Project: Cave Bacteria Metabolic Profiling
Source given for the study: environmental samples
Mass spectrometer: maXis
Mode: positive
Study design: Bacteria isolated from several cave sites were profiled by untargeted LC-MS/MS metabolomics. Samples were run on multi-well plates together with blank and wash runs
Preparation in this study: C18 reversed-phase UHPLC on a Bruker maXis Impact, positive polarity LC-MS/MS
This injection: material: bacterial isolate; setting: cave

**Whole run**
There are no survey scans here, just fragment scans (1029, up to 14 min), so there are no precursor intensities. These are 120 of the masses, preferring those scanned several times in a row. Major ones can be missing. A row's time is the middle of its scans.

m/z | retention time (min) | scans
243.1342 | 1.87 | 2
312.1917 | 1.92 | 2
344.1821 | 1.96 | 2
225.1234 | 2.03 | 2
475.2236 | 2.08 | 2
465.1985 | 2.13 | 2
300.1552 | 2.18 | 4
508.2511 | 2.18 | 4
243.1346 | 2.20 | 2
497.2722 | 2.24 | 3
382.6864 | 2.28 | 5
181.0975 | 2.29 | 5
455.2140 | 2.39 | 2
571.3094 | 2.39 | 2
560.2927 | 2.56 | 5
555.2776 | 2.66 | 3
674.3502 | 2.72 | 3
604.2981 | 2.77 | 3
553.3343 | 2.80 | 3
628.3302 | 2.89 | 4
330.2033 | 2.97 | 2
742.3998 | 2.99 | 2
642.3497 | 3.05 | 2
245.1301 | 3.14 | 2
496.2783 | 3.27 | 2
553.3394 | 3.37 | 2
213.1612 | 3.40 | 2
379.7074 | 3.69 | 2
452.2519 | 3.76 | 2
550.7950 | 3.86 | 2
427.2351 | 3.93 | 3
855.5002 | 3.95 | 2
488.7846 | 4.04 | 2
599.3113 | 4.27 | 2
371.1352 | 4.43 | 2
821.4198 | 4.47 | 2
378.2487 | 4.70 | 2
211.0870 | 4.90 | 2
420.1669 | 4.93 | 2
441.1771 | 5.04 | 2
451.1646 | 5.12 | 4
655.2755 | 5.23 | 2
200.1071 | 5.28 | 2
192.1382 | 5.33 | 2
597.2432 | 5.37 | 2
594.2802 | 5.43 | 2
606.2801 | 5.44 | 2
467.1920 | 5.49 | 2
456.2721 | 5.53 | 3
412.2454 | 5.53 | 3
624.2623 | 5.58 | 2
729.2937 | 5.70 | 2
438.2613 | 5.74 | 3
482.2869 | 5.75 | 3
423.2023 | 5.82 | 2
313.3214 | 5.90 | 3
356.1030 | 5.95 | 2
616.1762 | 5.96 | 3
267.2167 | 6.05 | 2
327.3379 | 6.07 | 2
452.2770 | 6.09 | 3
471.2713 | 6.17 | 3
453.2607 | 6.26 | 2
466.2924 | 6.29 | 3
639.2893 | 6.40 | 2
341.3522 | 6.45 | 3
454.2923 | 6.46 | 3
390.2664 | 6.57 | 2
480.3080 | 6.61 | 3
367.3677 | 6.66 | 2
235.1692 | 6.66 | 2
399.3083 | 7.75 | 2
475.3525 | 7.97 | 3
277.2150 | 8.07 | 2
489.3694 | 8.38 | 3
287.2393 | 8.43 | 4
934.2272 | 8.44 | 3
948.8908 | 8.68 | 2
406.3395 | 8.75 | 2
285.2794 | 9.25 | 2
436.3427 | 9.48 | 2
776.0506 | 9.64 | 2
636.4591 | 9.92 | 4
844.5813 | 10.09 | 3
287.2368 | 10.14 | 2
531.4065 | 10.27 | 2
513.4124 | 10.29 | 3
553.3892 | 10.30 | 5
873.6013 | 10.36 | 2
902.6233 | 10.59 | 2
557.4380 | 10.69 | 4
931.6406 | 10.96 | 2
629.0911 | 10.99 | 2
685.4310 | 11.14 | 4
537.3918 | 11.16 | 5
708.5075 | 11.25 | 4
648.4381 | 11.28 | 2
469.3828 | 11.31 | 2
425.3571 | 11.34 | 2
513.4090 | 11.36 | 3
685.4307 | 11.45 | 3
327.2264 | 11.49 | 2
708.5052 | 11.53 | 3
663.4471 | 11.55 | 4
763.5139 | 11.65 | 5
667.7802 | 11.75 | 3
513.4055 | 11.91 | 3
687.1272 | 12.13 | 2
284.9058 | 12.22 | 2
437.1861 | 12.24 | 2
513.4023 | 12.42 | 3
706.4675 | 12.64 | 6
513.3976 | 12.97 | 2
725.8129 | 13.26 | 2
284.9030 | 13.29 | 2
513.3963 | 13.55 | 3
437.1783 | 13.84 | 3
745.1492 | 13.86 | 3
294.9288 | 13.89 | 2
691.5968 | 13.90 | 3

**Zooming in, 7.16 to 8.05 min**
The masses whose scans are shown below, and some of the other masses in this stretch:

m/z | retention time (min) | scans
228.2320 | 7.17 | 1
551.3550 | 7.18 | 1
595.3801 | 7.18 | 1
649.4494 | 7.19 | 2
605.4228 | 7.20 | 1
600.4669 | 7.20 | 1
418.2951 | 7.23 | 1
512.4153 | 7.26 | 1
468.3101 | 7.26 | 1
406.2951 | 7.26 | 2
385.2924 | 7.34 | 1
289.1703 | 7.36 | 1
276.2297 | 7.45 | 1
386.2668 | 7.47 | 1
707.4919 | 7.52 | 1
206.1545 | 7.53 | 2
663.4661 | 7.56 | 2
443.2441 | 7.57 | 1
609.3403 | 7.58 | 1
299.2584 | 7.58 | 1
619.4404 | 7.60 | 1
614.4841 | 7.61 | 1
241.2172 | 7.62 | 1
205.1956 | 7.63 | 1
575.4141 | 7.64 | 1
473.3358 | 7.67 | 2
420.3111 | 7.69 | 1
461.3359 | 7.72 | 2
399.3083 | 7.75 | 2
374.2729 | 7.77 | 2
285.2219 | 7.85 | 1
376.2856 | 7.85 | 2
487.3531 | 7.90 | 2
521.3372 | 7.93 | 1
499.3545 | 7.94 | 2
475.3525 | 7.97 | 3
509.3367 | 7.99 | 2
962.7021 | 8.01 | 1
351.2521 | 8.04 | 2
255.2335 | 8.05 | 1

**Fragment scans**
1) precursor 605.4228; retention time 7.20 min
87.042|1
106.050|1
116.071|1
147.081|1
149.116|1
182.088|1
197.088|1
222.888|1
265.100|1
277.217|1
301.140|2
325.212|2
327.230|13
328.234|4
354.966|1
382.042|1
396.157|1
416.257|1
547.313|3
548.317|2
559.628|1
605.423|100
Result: [M+Na]+ of C30H62O10; a weak lead is Polidocanol, CCCCCCCCCCCCOCCOCCOCCOCCOCCOCCOCCOCCOCCO or something close to it. Another ion of the same compound would help confirm this. (p = 0.55).
Peak assignments: 147.081: C10H11O+; 149.116: C7H17O3+; 605.423: C30H62NaO10+ precursor

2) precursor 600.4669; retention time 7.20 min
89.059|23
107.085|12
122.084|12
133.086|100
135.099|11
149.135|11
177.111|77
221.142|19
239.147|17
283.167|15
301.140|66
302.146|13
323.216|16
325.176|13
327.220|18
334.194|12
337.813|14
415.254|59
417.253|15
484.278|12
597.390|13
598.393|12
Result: Appears at about the same time as scan 1, and the two masses fit one molecule, C30H62O10, as [M+Na]+ there and [M+NH4]+ here. So this ion is probably C30H66NO10+.
Peak assignments: 89.059: C4H9O2+; 107.085: C8H11+; 133.086: C6H13O3+; 177.111: C8H17O4+; 239.147: C10H23O6+; 283.167: C19H23O2+; 415.254: C18H39O10+ loss of C12H27N

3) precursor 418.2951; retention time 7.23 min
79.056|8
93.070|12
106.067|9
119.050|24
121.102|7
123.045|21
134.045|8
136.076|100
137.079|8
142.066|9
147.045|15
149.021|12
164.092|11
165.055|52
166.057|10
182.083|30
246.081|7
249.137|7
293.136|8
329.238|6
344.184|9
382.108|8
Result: C25H40NO4+; most likely C25H39NO4 as [M+H]+. No structure assigned. (p = 0.93). Class: Carboxylic acids and derivatives.
Peak assignments: 79.056: C6H7+; 93.070: C7H9+; 106.067: C7H8N+; 119.050: C8H7O+; 121.102: C9H13+; 123.045: C7H7O2+; 134.045: C4H8NO4+; 136.076: C8H10NO+; 142.066: C10H8N+; 147.045: C9H7O2+; 164.092: C6H14NO4+; 165.055: C9H9O3+; 182.083: C9H12NO3+

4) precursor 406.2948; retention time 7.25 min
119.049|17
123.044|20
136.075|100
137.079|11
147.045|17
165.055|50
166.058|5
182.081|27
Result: Neutral formula C24H39NO4 ([M+H]+); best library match Tyr-C15:0, SMILES CCCCCCCCCCCCCCC(=O)NC(Cc1ccc(O)cc1)C(=O)O. Branching and double-bond position are not determined by this spectrum. Class: Organic acids and derivatives / Carboxylic acids and derivatives.
Peak assignments: 119.049: C8H7O+; 123.044: C7H7O2+; 136.075: C8H10NO+; 147.045: C9H7O2+; 165.055: C9H9O3+; 182.081: C9H12NO3+

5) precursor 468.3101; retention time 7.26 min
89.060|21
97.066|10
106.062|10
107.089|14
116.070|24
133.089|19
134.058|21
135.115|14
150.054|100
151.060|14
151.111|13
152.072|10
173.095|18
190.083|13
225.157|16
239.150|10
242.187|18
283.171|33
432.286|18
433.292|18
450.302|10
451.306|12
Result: Mass differences fit 2 H2O to 432.286. Small ions: 116.070 C5H10NO2+, 89.060 C4H9O2+. Possible markers: 89.060 (polyethylene glycol unit).

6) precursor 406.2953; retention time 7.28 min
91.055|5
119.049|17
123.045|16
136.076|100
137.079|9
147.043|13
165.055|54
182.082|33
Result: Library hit: Tyr-C15:0; C24H39NO4; [M+H]+; C(CCC)CCCCCCCCCCC(=O)NC(Cc1ccc(O)cc1)C(=O)O. Branching and double-bond position are not determined by this spectrum. Compound class: Carboxylic acids and derivatives.
Peak assignments: 91.055: C7H7+; 119.049: C8H7O+; 123.045: C7H7O2+; 136.076: C8H10NO+; 147.043: C9H7O2+; 165.055: C9H9O3+; 182.082: C9H12NO3+

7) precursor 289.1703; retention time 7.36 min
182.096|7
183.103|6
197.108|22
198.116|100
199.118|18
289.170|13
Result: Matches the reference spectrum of DTPD. Formula C20H20N2, ion [M+H]+, structure Cc1ccccc1Nc1ccc(Nc2ccccc2C)cc1.
Peak assignments: 182.096: C13H12N+ (piece *c1ccc(Nc2ccccc2C)cc1); 197.108: C13H13N2+ (piece *Nc1ccc(Nc2ccccc2C)cc1); 289.170: C20H21N2+ precursor

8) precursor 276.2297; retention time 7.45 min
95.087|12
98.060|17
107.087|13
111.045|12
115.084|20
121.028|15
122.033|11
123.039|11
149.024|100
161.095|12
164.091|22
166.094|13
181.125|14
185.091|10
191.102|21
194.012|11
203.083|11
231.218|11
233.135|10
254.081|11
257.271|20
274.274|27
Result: Best ion formula, uncertain: C16H31NNaO+. Another ion of the same compound would help confirm this. Much of the strong signal is not assigned to this ion.

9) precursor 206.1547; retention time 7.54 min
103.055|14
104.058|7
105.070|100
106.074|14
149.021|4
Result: The ion is C13H20NO+. A better scan would help confirm this. (p = 0.98).
Peak assignments: 103.055: C8H7+ loss of C5H13NO; 105.070: C8H9+ loss of C5H11NO

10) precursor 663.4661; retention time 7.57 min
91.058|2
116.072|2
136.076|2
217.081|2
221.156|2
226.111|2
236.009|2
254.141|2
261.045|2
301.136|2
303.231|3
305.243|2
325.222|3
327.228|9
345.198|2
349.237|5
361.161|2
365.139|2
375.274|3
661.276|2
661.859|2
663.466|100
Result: Best ion formula, uncertain: C33H68NaO11+. Another ion of the same compound would help confirm this. (p = 0.72).
Peak assignments: 221.156: C14H21O2+; 261.045: C6H13O11+; 325.222: C15H33O7+; 365.139: C13H26NaO10+; 375.274: C20H39O6+; 663.466: C33H68NaO11+ precursor

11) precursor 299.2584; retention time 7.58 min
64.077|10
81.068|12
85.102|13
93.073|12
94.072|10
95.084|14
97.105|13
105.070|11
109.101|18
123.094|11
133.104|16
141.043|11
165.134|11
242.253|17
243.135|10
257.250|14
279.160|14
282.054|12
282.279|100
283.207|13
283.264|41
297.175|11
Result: Best ion formula, uncertain: C18H35O3+. A better scan would help confirm this. Much of the strong signal is not assigned to this ion.

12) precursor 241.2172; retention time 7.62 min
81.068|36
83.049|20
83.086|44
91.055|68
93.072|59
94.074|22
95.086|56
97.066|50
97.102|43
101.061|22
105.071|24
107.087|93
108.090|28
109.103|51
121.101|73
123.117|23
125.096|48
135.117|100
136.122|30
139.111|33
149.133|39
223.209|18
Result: C15H29O2+; most likely C15H28O2 as [M+H]+. No structure assigned. (p = 0.81).
Peak assignments: 81.068: C6H9+ loss of C9H20O2; 83.049: C5H7O+ loss of C10H22O; 83.086: C6H11+ loss of C9H18O2; 91.055: C7H7+; 93.072: C7H9+; 95.086: C7H11+ loss of C8H18O2; 97.066: C6H9O+ loss of C9H20O; 97.102: C7H13+ loss of C8H16O2; 101.061: C5H9O2+ loss of C10H20; 105.071: C8H9+; 107.087: C8H11+; 109.103: C8H13+ loss of C7H16O2; 121.101: C9H13+; 123.117: C9H15+ loss of C6H14O2; 125.096: C8H13O+ loss of C7H16O; 139.111: C9H15O+ loss of C6H14O

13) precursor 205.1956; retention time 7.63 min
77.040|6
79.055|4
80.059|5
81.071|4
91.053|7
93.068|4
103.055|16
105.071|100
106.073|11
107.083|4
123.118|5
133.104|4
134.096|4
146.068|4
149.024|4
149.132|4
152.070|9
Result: Elutes with scan 12, and the two masses fit one molecule, C15H28O2, as [M+H]+ there and [M+H-2H2O]+ here. The ion is then C15H25+.
Peak assignments: 77.040: C6H5+ loss of C9H20; 79.055: C6H7+ loss of C9H18; 81.071: C6H9+ loss of C9H16; 91.053: C7H7+ loss of C8H18; 93.068: C7H9+ loss of C8H16; 105.071: C8H9+ loss of C7H16; 123.118: C9H15+ loss of C6H10; 149.132: C11H17+ loss of C4H8

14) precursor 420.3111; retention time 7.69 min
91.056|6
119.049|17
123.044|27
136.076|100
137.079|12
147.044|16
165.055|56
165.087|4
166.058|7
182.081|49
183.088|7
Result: C25H41NO4, seen as [M+H]+. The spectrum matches Tyr-C16:0, CCCCCCCCCCCCCCCC(=O)NC(Cc1ccc(O)cc1)C(=O)O (MSI level 2). The spectrum does not place double bonds or branches. (Organic acids and derivatives > Carboxylic acids and derivatives).
Peak assignments: 91.056: C7H7+; 119.049: C8H7O+; 123.044: C7H7O2+; 136.076: C8H10NO+; 147.044: C9H7O2+; 165.055: C9H9O3+; 182.081: C9H12NO3+

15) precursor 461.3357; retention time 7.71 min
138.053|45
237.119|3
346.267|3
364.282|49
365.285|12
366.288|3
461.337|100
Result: C25H46N2NaO4+; most likely C25H46N2O4 as [M+Na]+. No structure assigned. (p = 0.96). Class: Carboxylic acids and derivatives.
Peak assignments: 138.053: C5H9NNaO2+; 237.119: C10H18N2NaO3+; 461.337: C25H46N2NaO4+ precursor
Chance of each structure for C25H46N2O4 [M+Na]+: CCCCCCCCCCCCCCC(=O)NC(C(=O)N1CCCC1C(=O)O)C(C)C (in silico): 5%; not listed: 95%

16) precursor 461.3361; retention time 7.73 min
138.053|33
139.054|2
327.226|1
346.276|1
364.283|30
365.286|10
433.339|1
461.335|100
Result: C25H46N2NaO4+; most likely C25H46N2O4 as [M+Na]+. No structure assigned. (p = 0.95). Class: Carboxylic acids and derivatives.
Peak assignments: 346.276: C22H36NO2+; 433.339: C24H46N2NaO3+ loss of CO; 461.335: C25H46N2NaO4+ precursor
Chance of each structure for C25H46N2O4 [M+Na]+: CCCCCCCCCCCCCCC(=O)NC(C(=O)N1CCCC1C(=O)O)C(C)C (in silico): 5%; not listed: 95%

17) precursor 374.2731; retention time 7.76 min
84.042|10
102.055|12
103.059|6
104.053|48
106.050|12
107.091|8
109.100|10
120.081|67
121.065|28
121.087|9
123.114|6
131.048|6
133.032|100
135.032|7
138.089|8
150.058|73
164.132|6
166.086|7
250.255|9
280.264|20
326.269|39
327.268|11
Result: C20H40NO3S+; most likely C20H39NO3S as [M+H]+. No structure assigned. (p = 0.94). Class: Carboxylic acids and derivatives.
Peak assignments: 102.055: C4H8NO2+; 103.059: C5H11S+; 104.053: C4H10NS+; 106.050: C3H8NO3+; 109.100: C8H13+; 120.081: C8H10N+; 121.065: C8H9O+; 131.048: C9H7O+; 133.032: C5H9O2S+; 150.058: C5H12NO2S+; 166.086: C9H12NO2+; 250.255: C17H32N+ loss of C3H8O3S; 280.264: C18H34NO+ loss of C2H6O2S; 326.269: C19H36NO3+ loss of CH4S

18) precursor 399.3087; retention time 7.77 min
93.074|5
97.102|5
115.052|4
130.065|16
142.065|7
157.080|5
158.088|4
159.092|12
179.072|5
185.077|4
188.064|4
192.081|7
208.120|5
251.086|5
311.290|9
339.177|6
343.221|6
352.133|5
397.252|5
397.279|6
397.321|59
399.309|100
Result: Small ions: 97.102 C7H13+.

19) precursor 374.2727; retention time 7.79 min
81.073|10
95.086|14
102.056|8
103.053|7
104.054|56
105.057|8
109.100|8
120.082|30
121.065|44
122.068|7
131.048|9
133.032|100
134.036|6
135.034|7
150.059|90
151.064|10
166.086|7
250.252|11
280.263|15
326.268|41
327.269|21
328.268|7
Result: C20H40NO3S+; most likely C20H39NO3S as [M+H]+. No structure assigned. (p = 0.95). Class: Carboxylic acids and derivatives.
Peak assignments: 95.086: C7H11+; 102.056: C4H8NO2+; 103.053: C8H7+; 104.054: C4H10NS+; 109.100: C8H13+; 120.082: C8H10N+; 121.065: C8H9O+; 131.048: C9H7O+; 133.032: C5H9O2S+; 150.059: C5H12NO2S+; 166.086: C9H12NO2+; 250.252: C17H32N+ loss of C3H8O3S; 280.263: C18H34NO+ loss of C2H6O2S; 326.268: C19H36NO3+ loss of CH4S; 328.268: C19H38NOS+ loss of CH2O2

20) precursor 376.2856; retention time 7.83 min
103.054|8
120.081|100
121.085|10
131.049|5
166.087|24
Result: N-Tetradecanoylphenylalanine, C23H37NO3, [M+H]+, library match (level 2). SMILES CCCCCCCCCCCCCC(=O)NC(Cc1ccccc1)C(=O)O The spectrum does not place double bonds or branches.
Peak assignments: 103.054: C8H7+; 120.081: C8H10N+; 131.049: C9H7O+; 166.087: C9H12NO2+

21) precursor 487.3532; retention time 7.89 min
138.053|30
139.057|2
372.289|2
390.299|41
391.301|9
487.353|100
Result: C27H48N2NaO4+; most likely C27H48N2O4 as [M+Na]+. No structure assigned. (p = 0.94) Class: Carboxylic acids and derivatives.

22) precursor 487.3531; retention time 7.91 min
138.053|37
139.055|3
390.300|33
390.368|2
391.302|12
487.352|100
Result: C27H48N2NaO4+; most likely C27H48N2O4 as [M+Na]+. No structure assigned. (p = 0.92) Class: Carboxylic acids and derivatives.

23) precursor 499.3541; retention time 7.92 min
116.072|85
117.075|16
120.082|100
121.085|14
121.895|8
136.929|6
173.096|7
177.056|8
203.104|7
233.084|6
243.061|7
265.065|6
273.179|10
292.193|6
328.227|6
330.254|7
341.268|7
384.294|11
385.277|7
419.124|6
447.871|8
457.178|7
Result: Small ions: 116.072 C5H10NO2+. Formula candidates: C30H47N2O4+ 0.16.

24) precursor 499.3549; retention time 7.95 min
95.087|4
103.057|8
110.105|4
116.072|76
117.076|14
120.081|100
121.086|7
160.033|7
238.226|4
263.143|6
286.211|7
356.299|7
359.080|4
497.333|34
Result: Best ion formula, uncertain: C30H47N2O4+. (p = 0.56).
Peak assignments: 95.087: C7H11+; 116.072: C5H10NO2+; 120.081: C8H10N+; 263.143: C19H19O+; 356.299: C24H38NO+ loss of C6H9NO3

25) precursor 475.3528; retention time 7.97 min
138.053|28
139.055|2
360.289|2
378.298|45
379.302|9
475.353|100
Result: Best ion formula, uncertain: C28H47N2O4+. Another ion of the same compound would help confirm this. (p = 0.57).
Peak assignments: 138.053: C7H8NO2+; 360.289: C23H38NO2+ loss of C5H9NO2; 378.298: C23H40NO3+ loss of C5H7NO; 475.353: C28H47N2O4+ precursor

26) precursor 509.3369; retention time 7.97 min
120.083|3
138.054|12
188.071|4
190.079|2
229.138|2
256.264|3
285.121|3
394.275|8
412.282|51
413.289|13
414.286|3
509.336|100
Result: Formula candidates: C31H45N2O4+ 0.15.

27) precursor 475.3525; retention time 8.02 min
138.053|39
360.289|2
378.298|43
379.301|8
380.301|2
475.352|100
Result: Best ion formula, uncertain: C28H47N2O4+. Another ion of the same compound would help confirm this.

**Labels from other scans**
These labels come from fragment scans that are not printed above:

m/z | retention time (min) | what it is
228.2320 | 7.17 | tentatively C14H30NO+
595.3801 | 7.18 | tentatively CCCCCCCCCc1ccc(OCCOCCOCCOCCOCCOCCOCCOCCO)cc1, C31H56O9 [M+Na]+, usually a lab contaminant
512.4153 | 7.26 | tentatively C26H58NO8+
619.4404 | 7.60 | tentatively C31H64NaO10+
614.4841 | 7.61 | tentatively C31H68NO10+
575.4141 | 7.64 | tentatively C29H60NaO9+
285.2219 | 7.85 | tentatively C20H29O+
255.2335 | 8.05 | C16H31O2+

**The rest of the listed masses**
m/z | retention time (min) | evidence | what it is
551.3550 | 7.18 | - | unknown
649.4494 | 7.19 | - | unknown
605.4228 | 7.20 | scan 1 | tentatively Polidocanol or an isomer, C30H62O10 [M+Na]+, usually a lab contaminant
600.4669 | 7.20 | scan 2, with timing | probably [M+NH4]+ of the molecule that gives 605.4228 (tentatively Polidocanol or an isomer), usually a lab contaminant
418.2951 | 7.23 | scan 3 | probably C25H39NO4 [M+H]+
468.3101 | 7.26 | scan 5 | unknown
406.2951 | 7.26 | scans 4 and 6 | putatively Tyr-C15:0 or an isomer, C24H39NO4 [M+H]+
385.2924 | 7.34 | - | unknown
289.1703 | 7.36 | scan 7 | putatively DTPD, C20H20N2 [M+H]+, usually a lab contaminant
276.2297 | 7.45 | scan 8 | tentatively C16H31NNaO+ (the spectrum may be mixed)
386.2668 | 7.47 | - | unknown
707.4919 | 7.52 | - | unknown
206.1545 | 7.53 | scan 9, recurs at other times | probably C13H20NO+ (perhaps background, or a peak's tail)
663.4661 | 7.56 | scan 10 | tentatively C33H68NaO11+
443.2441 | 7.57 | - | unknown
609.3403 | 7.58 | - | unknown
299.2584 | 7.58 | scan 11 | tentatively C18H35O3+ (the spectrum may be mixed)
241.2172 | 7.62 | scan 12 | probably C15H28O2 [M+H]+
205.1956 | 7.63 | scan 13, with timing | probably [M+H-2H2O]+ of the molecule that gives 241.2172 (C15H28O2)
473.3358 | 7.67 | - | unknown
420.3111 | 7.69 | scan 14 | putatively Tyr-C16:0 or an isomer, C25H41NO4 [M+H]+
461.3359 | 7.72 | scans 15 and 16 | probably C25H46N2O4 [M+Na]+
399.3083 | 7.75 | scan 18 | unknown
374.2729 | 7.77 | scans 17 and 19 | probably C20H39NO3S [M+H]+
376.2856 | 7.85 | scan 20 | putatively N-Tetradecanoylphenylalanine or an isomer, C23H37NO3 [M+H]+
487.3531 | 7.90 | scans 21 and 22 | probably C27H48N2O4 [M+Na]+
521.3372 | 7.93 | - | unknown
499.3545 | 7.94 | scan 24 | tentatively C30H47N2O4+
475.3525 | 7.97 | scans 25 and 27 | tentatively C28H47N2O4+
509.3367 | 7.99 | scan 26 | unknown
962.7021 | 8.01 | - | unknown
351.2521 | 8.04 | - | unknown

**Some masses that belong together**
- At 7.20 min, 2 masses probably come from one molecule, tentatively Polidocanol or an isomer (C30H62O10), usually a lab contaminant: 605.4228 [M+Na]+ and 600.4669 [M+NH4]+.
- At 7.62 min, 2 masses probably come from one molecule, C15H28O2: 241.2172 [M+H]+ and 205.1956 [M+H-2H2O]+.